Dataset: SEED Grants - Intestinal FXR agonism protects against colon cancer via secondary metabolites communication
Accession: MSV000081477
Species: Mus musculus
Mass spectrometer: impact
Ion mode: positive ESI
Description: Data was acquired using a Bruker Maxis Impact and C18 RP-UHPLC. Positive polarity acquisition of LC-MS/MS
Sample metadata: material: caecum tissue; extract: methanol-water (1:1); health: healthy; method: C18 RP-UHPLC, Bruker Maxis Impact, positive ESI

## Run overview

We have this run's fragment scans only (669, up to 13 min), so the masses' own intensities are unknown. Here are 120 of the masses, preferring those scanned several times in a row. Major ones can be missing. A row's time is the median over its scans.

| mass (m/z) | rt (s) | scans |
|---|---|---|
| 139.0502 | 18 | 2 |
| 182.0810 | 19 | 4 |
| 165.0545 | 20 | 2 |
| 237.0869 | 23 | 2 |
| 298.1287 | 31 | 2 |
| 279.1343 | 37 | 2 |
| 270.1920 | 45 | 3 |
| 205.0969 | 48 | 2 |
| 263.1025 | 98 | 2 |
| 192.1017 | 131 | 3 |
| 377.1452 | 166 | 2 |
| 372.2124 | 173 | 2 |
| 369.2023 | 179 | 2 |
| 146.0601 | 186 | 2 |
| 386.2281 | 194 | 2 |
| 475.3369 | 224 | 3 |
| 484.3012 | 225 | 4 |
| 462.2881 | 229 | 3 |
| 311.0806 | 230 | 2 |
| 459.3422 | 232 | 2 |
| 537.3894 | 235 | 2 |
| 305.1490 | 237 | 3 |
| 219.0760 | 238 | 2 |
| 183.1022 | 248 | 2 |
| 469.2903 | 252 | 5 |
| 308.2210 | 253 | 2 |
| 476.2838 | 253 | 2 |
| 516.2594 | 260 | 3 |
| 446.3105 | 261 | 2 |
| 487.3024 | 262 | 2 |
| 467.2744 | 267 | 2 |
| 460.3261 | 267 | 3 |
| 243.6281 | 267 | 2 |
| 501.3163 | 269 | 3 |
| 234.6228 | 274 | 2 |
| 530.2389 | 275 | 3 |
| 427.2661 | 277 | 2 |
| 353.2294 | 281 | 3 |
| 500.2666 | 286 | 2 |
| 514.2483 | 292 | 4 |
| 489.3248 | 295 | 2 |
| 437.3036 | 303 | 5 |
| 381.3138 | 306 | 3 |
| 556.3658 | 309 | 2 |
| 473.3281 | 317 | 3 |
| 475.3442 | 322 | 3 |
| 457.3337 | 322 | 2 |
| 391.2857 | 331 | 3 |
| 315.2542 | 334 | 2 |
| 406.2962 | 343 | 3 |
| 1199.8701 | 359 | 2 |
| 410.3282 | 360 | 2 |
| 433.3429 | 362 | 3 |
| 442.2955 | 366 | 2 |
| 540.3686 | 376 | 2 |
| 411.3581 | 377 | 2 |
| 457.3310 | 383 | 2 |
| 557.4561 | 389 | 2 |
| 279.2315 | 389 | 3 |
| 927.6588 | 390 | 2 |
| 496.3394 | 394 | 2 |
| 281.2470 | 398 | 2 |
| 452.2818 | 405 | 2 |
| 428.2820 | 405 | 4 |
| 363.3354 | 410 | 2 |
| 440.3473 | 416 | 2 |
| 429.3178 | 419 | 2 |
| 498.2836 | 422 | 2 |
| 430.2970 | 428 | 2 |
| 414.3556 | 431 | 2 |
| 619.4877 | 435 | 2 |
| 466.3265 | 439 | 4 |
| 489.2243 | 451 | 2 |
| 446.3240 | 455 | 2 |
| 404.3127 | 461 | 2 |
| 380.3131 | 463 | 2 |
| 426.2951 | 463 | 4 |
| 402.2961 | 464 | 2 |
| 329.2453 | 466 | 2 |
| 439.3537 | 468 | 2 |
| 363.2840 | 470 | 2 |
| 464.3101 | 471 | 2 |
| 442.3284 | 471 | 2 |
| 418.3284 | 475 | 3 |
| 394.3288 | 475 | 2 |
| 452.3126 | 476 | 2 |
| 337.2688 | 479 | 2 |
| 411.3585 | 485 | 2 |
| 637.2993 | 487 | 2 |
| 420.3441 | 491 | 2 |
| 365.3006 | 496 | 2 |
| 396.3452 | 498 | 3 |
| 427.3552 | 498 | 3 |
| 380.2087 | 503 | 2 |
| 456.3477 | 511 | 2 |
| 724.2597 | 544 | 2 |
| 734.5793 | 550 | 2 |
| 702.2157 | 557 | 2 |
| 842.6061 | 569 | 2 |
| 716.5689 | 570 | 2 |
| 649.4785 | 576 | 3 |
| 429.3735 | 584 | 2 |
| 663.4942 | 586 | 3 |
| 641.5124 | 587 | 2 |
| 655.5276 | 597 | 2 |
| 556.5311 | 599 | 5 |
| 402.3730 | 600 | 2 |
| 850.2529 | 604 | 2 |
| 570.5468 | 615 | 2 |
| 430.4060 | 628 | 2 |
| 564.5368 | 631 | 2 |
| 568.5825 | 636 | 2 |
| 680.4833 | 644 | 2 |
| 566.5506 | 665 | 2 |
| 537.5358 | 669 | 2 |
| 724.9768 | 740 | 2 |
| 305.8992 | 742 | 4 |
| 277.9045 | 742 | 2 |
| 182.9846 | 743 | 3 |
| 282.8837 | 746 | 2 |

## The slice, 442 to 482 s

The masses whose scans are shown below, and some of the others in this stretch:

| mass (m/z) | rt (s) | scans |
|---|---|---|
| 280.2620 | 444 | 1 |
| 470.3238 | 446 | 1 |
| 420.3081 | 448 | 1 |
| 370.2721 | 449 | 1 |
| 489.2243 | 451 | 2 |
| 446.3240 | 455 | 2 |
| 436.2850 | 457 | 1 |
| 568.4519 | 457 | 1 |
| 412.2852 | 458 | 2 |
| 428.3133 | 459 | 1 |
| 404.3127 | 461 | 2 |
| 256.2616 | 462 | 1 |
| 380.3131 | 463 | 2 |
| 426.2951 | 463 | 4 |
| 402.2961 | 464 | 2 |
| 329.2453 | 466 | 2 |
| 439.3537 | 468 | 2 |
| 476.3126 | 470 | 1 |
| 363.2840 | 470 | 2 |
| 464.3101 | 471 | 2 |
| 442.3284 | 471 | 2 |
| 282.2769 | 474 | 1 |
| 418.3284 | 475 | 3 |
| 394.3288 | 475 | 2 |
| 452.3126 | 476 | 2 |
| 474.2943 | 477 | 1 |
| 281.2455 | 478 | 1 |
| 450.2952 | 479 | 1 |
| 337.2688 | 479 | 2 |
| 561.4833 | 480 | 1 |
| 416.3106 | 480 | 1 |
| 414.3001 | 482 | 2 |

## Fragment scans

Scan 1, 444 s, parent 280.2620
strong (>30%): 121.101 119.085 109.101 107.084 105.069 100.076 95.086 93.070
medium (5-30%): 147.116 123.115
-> Tentatively the lipid FA 18:2 amide (C18H33NO, [M+H]+). Estimated probability 0.63.
Peak assignments:
  93.070 = C7H9+
  95.086 = C7H11+
  100.076 = C5H10NO+
  105.069 = C8H9+
  107.084 = C8H11+
  109.101 = C8H13+
  119.085 = C9H11+
  121.101 = C9H13+
  123.115 = C9H15+
  147.116 = C11H15+

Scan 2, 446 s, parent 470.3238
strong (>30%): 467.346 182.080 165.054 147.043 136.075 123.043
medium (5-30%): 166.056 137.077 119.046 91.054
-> Likely formula C29H43NO4 ([M+H]+, ion C29H44NO4+). Estimated probability 0.95. Class: Carboxylic acids and derivatives.
Peak assignments:
  91.054 = C7H7+
  123.043 = C7H7O2+
  136.075 = C8H10NO+
  147.043 = C9H7O2+
  165.054 = C9H9O3+
  182.080 = C9H12NO3+

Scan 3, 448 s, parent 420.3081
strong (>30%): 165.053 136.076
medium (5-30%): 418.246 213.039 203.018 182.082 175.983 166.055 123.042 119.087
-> [M+H]+ of C25H41NO4; probably Tyr-C16:0, CCCCCCCCCCCCCCCC(=O)NC(Cc1ccc(O)cc1)C(=O)O or a near isomer. Estimated probability 0.76. Class: Carboxylic acids and derivatives.
Ranked candidates for C25H41NO4 [M+H]+:
  Tyr-C16:0, CCCCCCCCCCCCCCCC(=O)NC(Cc1ccc(O)cc1)C(=O)O (0.47)
  ethyl 3-(4-hydroxyphenyl)-2-(tetradecanoylamino)propanoate, CCCCCCCCCCCCCC(=O)NC(Cc1ccc(O)cc1)C(=O)OCC (0.05)
  none of these (0.48)
Peak assignments:
  119.087 = C9H11+
  123.042 = C7H7O2+
  136.076 = C8H10NO+
  165.053 = C9H9O3+
  182.082 = C9H12NO3+

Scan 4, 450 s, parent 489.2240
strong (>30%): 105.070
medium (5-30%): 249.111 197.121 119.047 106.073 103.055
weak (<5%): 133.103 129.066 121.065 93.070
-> Best ion formula, uncertain: C30H33O6+. This ion alone may not settle the call. Estimated probability 0.61.
Peak assignments:
  103.055 = C8H7+
  105.070 = C8H9+
  119.047 = C8H7O+
  121.065 = C8H9O+
  249.111 = C14H17O4+

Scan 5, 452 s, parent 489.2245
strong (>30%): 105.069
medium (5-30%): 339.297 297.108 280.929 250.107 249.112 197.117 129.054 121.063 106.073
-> Best ion formula, uncertain: C30H33O6+. This ion alone may not settle the call. Estimated probability 0.75.
Peak assignments:
  105.069 = C8H9+
  121.063 = C8H9O+
  129.054 = C6H9O3+
  197.117 = C11H17O3+
  249.112 = C14H17O4+

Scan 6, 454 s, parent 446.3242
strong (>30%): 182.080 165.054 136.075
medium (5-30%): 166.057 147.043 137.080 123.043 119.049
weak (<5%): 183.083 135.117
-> Best ion formula, uncertain: C27H44NO4+. A better scan would help confirm this. Estimated probability 0.76.
Peak assignments:
  119.049 = C8H7O+
  123.043 = C7H7O2+
  136.075 = C8H10NO+
  147.043 = C9H7O2+
  165.054 = C9H9O3+
  182.080 = C9H12NO3+

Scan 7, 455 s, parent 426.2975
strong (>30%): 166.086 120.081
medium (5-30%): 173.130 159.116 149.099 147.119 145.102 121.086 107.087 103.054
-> Probably FA 18:3 amide of phenylalanine, C27H39NO3, as [M+H]+. Estimated probability 0.76.
Peak assignments:
  103.054 = C8H7+
  107.087 = C8H11+
  120.081 = C8H10N+
  145.102 = C11H13+
  159.116 = C12H15+
  166.086 = C9H12NO2+

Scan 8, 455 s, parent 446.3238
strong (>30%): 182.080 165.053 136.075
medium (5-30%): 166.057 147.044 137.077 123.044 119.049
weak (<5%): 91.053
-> Best ion formula, uncertain: C27H44NO4+. A better scan would help confirm this. Estimated probability 0.79.
Peak assignments:
  119.049 = C8H7O+
  123.044 = C7H7O2+
  136.075 = C8H10NO+
  147.044 = C9H7O2+
  165.053 = C9H9O3+
  182.080 = C9H12NO3+

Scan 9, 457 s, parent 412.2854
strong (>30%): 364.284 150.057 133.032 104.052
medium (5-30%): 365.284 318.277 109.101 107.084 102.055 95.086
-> Tentatively the lipid FA 18:2 amide of methionine (C23H41NO3S, [M+H]+). Estimated probability 0.60.
Peak assignments:
  95.086 = C7H11+
  102.055 = C4H8NO2+
  104.052 = C4H10NS+
  107.084 = C8H11+
  109.101 = C8H13+
  133.032 = C5H9O2S+
  150.057 = C5H12NO2S+
  318.277 = C21H36NO+
  364.284 = C22H38NO3+

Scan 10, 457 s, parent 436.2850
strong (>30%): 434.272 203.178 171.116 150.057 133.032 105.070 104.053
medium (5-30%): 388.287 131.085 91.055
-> Likely formula C25H41NO3S ([M+H]+, ion C25H42NO3S+). Estimated probability 0.98.
Peak assignments:
  91.055 = C7H7+
  104.053 = C4H10NS+
  105.070 = C8H9+
  131.085 = C10H11+
  133.032 = C5H9O2S+
  171.116 = C13H15+
  203.178 = C15H23+

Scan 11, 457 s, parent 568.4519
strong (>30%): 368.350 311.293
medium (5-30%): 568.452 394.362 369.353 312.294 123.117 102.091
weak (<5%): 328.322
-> Best ion formula, uncertain: C33H62NO6+. A better scan would help confirm this. Estimated probability 0.71.
Peak assignments:
  102.091 = C5H12NO+
  123.117 = C9H15+
  311.293 = C20H39O2+
  368.350 = C23H46NO2+

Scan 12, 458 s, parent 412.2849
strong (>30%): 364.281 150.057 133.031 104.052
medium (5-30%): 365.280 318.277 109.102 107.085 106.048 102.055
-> Tentatively the lipid FA 18:2 amide of methionine (C23H41NO3S, [M+H]+). Estimated probability 0.59.
Peak assignments:
  102.055 = C4H8NO2+
  104.052 = C4H10NS+
  107.085 = C8H11+
  109.102 = C8H13+
  133.031 = C5H9O2S+
  318.277 = C21H36NO+
  364.281 = C22H38NO3+

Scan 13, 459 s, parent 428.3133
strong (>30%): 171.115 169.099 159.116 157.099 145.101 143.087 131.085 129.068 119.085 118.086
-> Probably FA 22:6 amide of valine, C27H41NO3, as [M+H]+. Estimated probability 0.76.
Peak assignments:
  118.086 = C5H12NO2+
  119.085 = C9H11+
  129.068 = C10H9+
  131.085 = C10H11+
  143.087 = C11H11+
  145.101 = C11H13+
  157.099 = C12H13+
  159.116 = C12H15+
  169.099 = C13H13+
  171.115 = C13H15+

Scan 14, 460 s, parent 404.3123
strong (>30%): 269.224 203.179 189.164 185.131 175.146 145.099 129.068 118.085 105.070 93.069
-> Tentatively the lipid FA 20:4 amide of valine (C25H41NO3, [M+H]+). Estimated probability 0.63.
Peak assignments:
  93.069 = C7H9+
  105.070 = C8H9+
  118.085 = C5H12NO2+
  129.068 = C10H9+
  175.146 = C13H19+
  185.131 = C14H17+
  189.164 = C14H21+
  203.179 = C15H23+
  269.224 = C20H29+

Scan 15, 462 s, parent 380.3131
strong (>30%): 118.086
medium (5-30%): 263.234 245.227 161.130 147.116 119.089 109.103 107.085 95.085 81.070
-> Tentatively the lipid FA 18:2 amide of valine (C23H41NO3, [M+H]+). A better scan would help confirm this. Estimated probability 0.52.
Peak assignments:
  81.070 = C6H9+
  95.085 = C7H11+
  107.085 = C8H11+
  118.086 = C5H12NO2+
  147.116 = C11H15+
  245.227 = C18H29+
  263.234 = C18H31O+

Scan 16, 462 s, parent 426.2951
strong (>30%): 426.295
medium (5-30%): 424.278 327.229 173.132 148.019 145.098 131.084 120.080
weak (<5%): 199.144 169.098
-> Comes out with scan 14, and together they fit one molecule, C25H41NO3, as [M+H]+ there and [M+Na]+ here. That would make the ion C25H41NNaO3+.

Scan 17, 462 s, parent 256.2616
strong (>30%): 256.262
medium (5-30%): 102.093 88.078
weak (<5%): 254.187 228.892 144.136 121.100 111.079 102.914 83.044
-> Composition C16H34NO+; not identified further. A better scan would help confirm this.

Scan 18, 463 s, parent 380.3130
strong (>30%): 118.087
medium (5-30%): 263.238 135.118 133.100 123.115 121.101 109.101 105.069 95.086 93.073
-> Tentatively the lipid FA 18:2 amide of norvaline (C23H41NO3, [M+H]+). Estimated probability 0.55.
Peak assignments:
  95.086 = C7H11+
  105.069 = C8H9+
  109.101 = C8H13+
  118.087 = C5H12NO2+
  121.101 = C9H13+
  123.115 = C9H15+
  133.100 = C10H13+
  135.118 = C10H15+
  263.238 = C18H31O+

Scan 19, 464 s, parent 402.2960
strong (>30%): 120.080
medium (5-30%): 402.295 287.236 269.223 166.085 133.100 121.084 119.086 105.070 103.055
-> Elutes with scan 15, and together they fit one molecule, C23H41NO3, as [M+H]+ there and [M+Na]+ here. From this scan alone: Likely formula C25H39NO3 ([M+H]+, ion C25H40NO3+). Estimated probability 0.97. Class: Carboxylic acids and derivatives.
Peak assignments:
  103.055 = C8H7+
  105.070 = C8H9+
  119.086 = C9H11+
  120.080 = C8H10N+
  133.100 = C10H13+
  166.085 = C9H12NO2+
  287.236 = C20H31O+

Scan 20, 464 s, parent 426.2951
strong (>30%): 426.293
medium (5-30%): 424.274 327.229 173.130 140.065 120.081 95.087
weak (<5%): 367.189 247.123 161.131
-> Comes out with scan 14, and together they fit one molecule, C25H41NO3, as [M+H]+ there and [M+Na]+ here. That would make the ion C25H41NNaO3+.

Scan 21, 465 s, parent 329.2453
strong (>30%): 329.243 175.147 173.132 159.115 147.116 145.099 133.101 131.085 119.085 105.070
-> Best ion formula, uncertain: C22H33O2+. A better scan would help confirm this. Estimated probability 0.69.
Peak assignments:
  105.070 = C8H9+
  119.085 = C9H11+
  131.085 = C10H11+
  133.101 = C10H13+
  147.116 = C11H15+
  159.115 = C12H15+
  173.132 = C13H17+
  175.147 = C13H19+

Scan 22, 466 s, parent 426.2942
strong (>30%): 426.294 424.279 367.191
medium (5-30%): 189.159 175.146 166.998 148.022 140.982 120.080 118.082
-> Elutes with scan 14, and the two masses fit one molecule, C25H41NO3, as [M+H]+ there and [M+Na]+ here. So this ion is probably C25H41NNaO3+.

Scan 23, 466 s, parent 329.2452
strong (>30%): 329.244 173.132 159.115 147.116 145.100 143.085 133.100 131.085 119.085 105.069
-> Composition C22H33O2+; not identified further. Estimated probability 1.00.
Peak assignments:
  105.069 = C8H9+
  119.085 = C9H11+
  131.085 = C10H11+
  133.100 = C10H13+
  143.085 = C11H11+
  145.100 = C11H13+
  147.116 = C11H15+
  159.115 = C12H15+
  173.132 = C13H17+
  329.244 = precursor

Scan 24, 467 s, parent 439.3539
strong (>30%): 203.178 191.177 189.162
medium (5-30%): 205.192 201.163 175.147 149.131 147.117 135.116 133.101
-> Composition C30H47O2+; not identified further. Estimated probability 0.95. Class: Prenol lipids. A better scan would help confirm this.
Ranked candidates:
  Oleanolic acid, CC1(C)CCC2(C(=O)O)CCC3(C)C(=CCC4C5(C)CCC(O)C(C)(C)C5CCC43C)C2C1 as [M+H-H2O]+ (0.13)
  Ursolic acid, CC1CCC2(C(=O)O)CCC3(C)C(=CCC4C5(C)CCC(O)C(C)(C)C5CCC43C)C2C1C as [M+H-H2O]+ (0.11)
  Ursolic acid (Malol), CC1CC(C(=O)O)C2CCC3(C)C(=CCC4C5(C)CCC(O)C(C)(C)C5CCC43C)C2C1C as [M+H-H2O]+ (0.08)
  Katonic acid, CC1(C(=O)O)CCC2(C)CCC3(C)C(=CCC4C5(C)CCC(O)C(C)(C)C5CCC43C)C2C1 as [M+H-H2O]+ (0.05)
  CC(C)C1=C2CCC3(C)C(CCC4C5C6OC(=O)C5(CCC6(C)C)CCC43C)C2(C)CC1 as [M+H]+ (0.04)
  none of these (0.59)
Peak assignments:
  133.101 = C10H13+
  135.116 = C10H15+
  147.117 = C11H15+
  149.131 = C11H17+
  175.147 = C13H19+
  189.162 = C14H21+
  201.163 = C15H21+
  203.178 = C15H23+

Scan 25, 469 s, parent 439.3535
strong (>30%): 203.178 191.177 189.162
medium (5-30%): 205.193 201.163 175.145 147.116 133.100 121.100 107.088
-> Composition C30H47O2+; not identified further. Estimated probability 0.92. Class: Prenol lipids. A better scan would help confirm this.
Ranked candidates for C30H48O3 [M+H-H2O]+:
  Ursolic acid (Malol), CC1CC(C(=O)O)C2CCC3(C)C(=CCC4C5(C)CCC(O)C(C)(C)C5CCC43C)C2C1C (0.07)
  CC(C)C1CCC2C3=CCC4C5(C)CCC(O)C(C)(C)C5CCC4(C)C3(C)CCC21C(=O)O (0.04)
  Oleanolic acid, CC1(C)CCC2(C(=O)O)CCC3(C)C(=CCC4C5(C)CCC(O)C(C)(C)C5CCC43C)C2C1 (0.03)
  none of these (0.86)
Peak assignments:
  121.100 = C9H13+
  133.100 = C10H13+
  147.116 = C11H15+
  189.162 = C14H21+
  201.163 = C15H21+
  203.178 = C15H23+
  205.193 = C15H25+

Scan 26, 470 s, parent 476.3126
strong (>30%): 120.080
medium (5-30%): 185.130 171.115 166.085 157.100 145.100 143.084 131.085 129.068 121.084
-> Probably FA 22:6 amide of phenylalanine, C31H41NO3, as [M+H]+. Estimated probability 0.75.
Peak assignments:
  120.080 = C8H10N+
  129.068 = C10H9+
  131.085 = C10H11+
  143.084 = C11H11+
  145.100 = C11H13+
  157.100 = C12H13+
  166.085 = C9H12NO2+
  171.115 = C13H15+
  185.130 = C14H17+

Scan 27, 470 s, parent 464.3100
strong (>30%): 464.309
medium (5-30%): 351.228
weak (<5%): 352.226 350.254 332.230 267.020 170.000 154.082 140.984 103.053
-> Tentatively the lipid FA 22:6 amide of norleucine (C28H43NO3, [M+Na]+). This ion alone may not settle the call. Estimated probability 0.52.

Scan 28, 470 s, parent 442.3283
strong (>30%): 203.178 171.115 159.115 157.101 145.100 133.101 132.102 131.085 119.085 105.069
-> Comes out with scan 27, and the two masses fit one molecule, C28H43NO3, as [M+Na]+ there and [M+H]+ here. Tentatively the lipid FA 22:6 amide of leucine (C28H43NO3, [M+H]+). Estimated probability 0.52.
Peak assignments:
  105.069 = C8H9+
  119.085 = C9H11+
  131.085 = C10H11+
  132.102 = C6H14NO2+
  133.101 = C10H13+
  145.100 = C11H13+
  157.101 = C12H13+
  159.115 = C12H15+
  171.115 = C13H15+
  203.178 = C15H23+

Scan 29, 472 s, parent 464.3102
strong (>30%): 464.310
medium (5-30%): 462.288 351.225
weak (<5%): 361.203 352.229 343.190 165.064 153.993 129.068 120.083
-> Best ion formula, uncertain: C28H43NNaO3+. This ion alone may not settle the call.

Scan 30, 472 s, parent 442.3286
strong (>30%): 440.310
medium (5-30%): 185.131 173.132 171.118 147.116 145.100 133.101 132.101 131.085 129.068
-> Appears at about the same time as scan 27, and together they fit one molecule, C28H43NO3, as [M+Na]+ there and [M+H]+ here. So this ion is probably C28H44NO3+.

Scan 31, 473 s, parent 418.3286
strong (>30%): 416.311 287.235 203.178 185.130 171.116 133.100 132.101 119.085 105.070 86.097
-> Best ion formula, uncertain: C26H44NO3+. A better scan would help confirm this. Estimated probability 0.78.
Peak assignments:
  86.097 = C5H12N+
  105.070 = C8H9+
  119.085 = C9H11+
  132.101 = C6H14NO2+
  133.100 = C10H13+
  171.116 = C13H15+
  185.130 = C14H17+
  203.178 = C15H23+
  287.235 = C20H31O+

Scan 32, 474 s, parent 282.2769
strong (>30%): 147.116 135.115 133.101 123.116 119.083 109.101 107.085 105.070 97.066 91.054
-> Composition C18H36NO+; not identified further. Estimated probability 0.95.
Peak assignments:
  91.054 = C7H7+
  97.066 = C6H9O+
  105.070 = C8H9+
  107.085 = C8H11+
  109.101 = C8H13+
  123.116 = C9H15+
  133.101 = C10H13+
  147.116 = C11H15+

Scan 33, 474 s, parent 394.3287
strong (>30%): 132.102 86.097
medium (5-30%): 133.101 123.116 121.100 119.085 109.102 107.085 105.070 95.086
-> Tentatively the lipid FA 18:2 amide of leucine (C24H43NO3, [M+H]+). Estimated probability 0.51.
Peak assignments:
  86.097 = C5H12N+
  95.086 = C7H11+
  105.070 = C8H9+
  107.085 = C8H11+
  109.102 = C8H13+
  119.085 = C9H11+
  121.100 = C9H13+
  123.116 = C9H15+
  132.102 = C6H14NO2+
  133.101 = C10H13+

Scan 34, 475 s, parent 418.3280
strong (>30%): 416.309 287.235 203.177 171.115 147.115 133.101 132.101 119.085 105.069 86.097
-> Probably FA 20:4 amide of leucine, C26H43NO3, as [M+H]+. Estimated probability 0.76.
Peak assignments:
  86.097 = C5H12N+
  105.069 = C8H9+
  119.085 = C9H11+
  132.101 = C6H14NO2+
  133.101 = C10H13+
  147.115 = C11H15+
  171.115 = C13H15+
  203.177 = C15H23+
  287.235 = C20H31O+

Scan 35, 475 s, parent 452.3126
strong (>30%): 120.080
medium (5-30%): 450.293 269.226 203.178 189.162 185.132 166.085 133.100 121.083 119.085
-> Likely formula C29H41NO3 ([M+H]+, ion C29H42NO3+). Estimated probability 0.99. Class: Carboxylic acids and derivatives.
Peak assignments:
  119.085 = C9H11+
  120.080 = C8H10N+
  133.100 = C10H13+
  166.085 = C9H12NO2+
  185.132 = C14H17+
  189.162 = C14H21+
  203.178 = C15H23+
  269.226 = C20H29+

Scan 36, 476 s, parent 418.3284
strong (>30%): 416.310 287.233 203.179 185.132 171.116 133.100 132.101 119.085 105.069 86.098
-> Probably FA 20:4 amide of leucine, C26H43NO3, as [M+H]+. Estimated probability 0.76.
Peak assignments:
  86.098 = C5H12N+
  105.069 = C8H9+
  119.085 = C9H11+
  132.101 = C6H14NO2+
  133.100 = C10H13+
  171.116 = C13H15+
  185.132 = C14H17+
  203.179 = C15H23+

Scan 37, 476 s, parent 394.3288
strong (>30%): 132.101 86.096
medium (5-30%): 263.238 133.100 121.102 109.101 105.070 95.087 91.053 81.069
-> Tentatively the lipid FA 18:2 amide of leucine (C24H43NO3, [M+H]+). Estimated probability 0.62.
Peak assignments:
  81.069 = C6H9+
  86.096 = C5H12N+
  91.053 = C7H7+
  95.087 = C7H11+
  105.070 = C8H9+
  109.101 = C8H13+
  121.102 = C9H13+
  132.101 = C6H14NO2+
  133.100 = C10H13+
  263.238 = C18H31O+

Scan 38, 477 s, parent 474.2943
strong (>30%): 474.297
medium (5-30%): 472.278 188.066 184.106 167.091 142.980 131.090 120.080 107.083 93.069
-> Appears at about the same time as scan 35, and together they fit one molecule, C29H41NO3, as [M+H]+ there and [M+Na]+ here. The ion is then C29H41NNaO3+.

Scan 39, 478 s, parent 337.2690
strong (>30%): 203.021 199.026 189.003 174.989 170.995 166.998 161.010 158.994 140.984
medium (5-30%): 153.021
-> Composition C19H38NaO3+; not identified further. This ion alone may not settle the call. Much of the strong signal is not assigned to this ion.

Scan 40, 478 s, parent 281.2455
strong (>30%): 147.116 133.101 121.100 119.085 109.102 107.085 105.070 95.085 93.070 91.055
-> Composition C18H33O2+; not identified further. Estimated probability 1.00. Class: Fatty Acyls.
Peak assignments:
  91.055 = C7H7+
  93.070 = C7H9+
  95.085 = C7H11+
  105.070 = C8H9+
  107.085 = C8H11+
  109.102 = C8H13+
  119.085 = C9H11+
  121.100 = C9H13+
  133.101 = C10H13+
  147.116 = C11H15+

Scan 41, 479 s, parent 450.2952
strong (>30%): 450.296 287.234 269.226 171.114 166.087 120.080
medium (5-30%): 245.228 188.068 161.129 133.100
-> Likely formula C27H41NO3 ([M+Na]+, ion C27H41NNaO3+). This ion alone may not settle the call. Estimated probability 0.77.
Peak assignments:
  166.087 = C9H12NO2+
  188.068 = C9H11NNaO2+
  245.228 = C18H29+
  450.296 = precursor

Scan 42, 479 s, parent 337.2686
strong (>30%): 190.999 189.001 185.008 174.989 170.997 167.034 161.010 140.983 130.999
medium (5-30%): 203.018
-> Composition C19H38NaO3+; not identified further. This ion alone may not settle the call. Much of the strong signal is not assigned to this ion.

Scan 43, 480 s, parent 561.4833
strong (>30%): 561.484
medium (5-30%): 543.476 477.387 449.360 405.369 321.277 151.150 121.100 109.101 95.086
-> Composition C36H65O4+; not identified further. Estimated probability 0.99. Class: Fatty Acyls.
Peak assignments:
  95.086 = C7H11+
  109.101 = C8H13+
  121.100 = C9H13+
  151.150 = C11H19+
  321.277 = C21H37O2+
  405.369 = C27H49O2+
  449.360 = C28H49O4+
  543.476 = C36H63O3+
  561.484 = precursor

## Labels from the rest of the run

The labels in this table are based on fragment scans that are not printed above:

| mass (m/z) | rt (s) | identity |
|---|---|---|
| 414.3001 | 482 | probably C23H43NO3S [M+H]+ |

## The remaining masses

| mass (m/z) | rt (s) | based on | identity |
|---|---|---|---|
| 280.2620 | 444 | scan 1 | tentatively FA 18:2 amide, C18H33NO [M+H]+ |
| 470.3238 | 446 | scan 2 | probably C29H43NO4 [M+H]+ |
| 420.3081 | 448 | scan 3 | likely Tyr-C16:0 or an isomer, C25H41NO4 [M+H]+ |
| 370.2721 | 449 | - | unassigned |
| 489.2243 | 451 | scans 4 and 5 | tentatively C30H33O6+ |
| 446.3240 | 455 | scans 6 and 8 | tentatively C27H44NO4+ |
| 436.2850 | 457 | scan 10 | probably C25H41NO3S [M+H]+ |
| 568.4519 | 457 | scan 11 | tentatively C33H62NO6+ |
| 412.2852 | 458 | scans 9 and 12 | tentatively FA 18:2 amide of methionine, C23H41NO3S [M+H]+ |
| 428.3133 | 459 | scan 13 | likely FA 22:6 amide of valine, C27H41NO3 [M+H]+ |
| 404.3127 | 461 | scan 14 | tentatively FA 20:4 amide of valine, C25H41NO3 [M+H]+ |
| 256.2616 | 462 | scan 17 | probably C16H34NO+ |
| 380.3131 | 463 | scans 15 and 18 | tentatively FA 18:2 amide of valine, C23H41NO3 [M+H]+ |
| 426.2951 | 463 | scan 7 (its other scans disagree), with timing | likely FA 18:3 amide of phenylalanine, C27H39NO3 [M+H]+, though it may just be [M+Na]+ of the molecule that gives 404.3127 (tentatively FA 20:4 amide of valine) |
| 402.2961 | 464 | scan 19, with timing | probably C25H39NO3 [M+H]+, though it may just be [M+Na]+ of the molecule that gives 380.3131 (tentatively FA 18:2 amide of valine) |
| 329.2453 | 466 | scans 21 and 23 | tentatively C22H33O2+ |
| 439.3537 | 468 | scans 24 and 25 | probably C30H47O2+ |
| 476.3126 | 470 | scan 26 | likely FA 22:6 amide of phenylalanine, C31H41NO3 [M+H]+ |
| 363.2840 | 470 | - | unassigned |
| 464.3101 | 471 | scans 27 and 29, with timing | probably [M+Na]+ of the molecule that gives 442.3284 (tentatively FA 22:6 amide of leucine) |
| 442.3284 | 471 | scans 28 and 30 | tentatively FA 22:6 amide of leucine, C28H43NO3 [M+H]+ |
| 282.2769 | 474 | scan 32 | C18H36NO+ |
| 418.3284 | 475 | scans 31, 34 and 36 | likely FA 20:4 amide of leucine, C26H43NO3 [M+H]+ |
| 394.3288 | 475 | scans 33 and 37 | tentatively FA 18:2 amide of leucine, C24H43NO3 [M+H]+ |
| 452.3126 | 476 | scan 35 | probably C29H41NO3 [M+H]+ |
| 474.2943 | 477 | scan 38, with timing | probably [M+Na]+ of the molecule that gives 452.3126 (C29H41NO3) |
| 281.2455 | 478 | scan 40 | C18H33O2+ |
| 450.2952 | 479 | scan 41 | probably C27H41NO3 [M+Na]+ |
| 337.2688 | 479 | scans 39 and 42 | probably C19H38NaO3+ (the spectrum may be mixed) |
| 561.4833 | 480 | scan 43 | C36H65O4+ |
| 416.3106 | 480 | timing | probably [M+Na]+ of the molecule that gives 394.3288 (tentatively FA 18:2 amide of leucine) |

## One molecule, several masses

- At 471 s, 2 masses probably come from one molecule, tentatively FA 22:6 amide of leucine (C28H43NO3): 442.3284 [M+H]+ and 464.3101 [M+Na]+.
- At 475 s, 2 masses probably come from one molecule, tentatively FA 18:2 amide of leucine (C24H43NO3): 394.3288 [M+H]+ and 416.3106 [M+Na]+.
- At 476 s, 2 masses probably come from one molecule, C29H41NO3: 452.3126 [M+H]+ and 474.2943 [M+Na]+.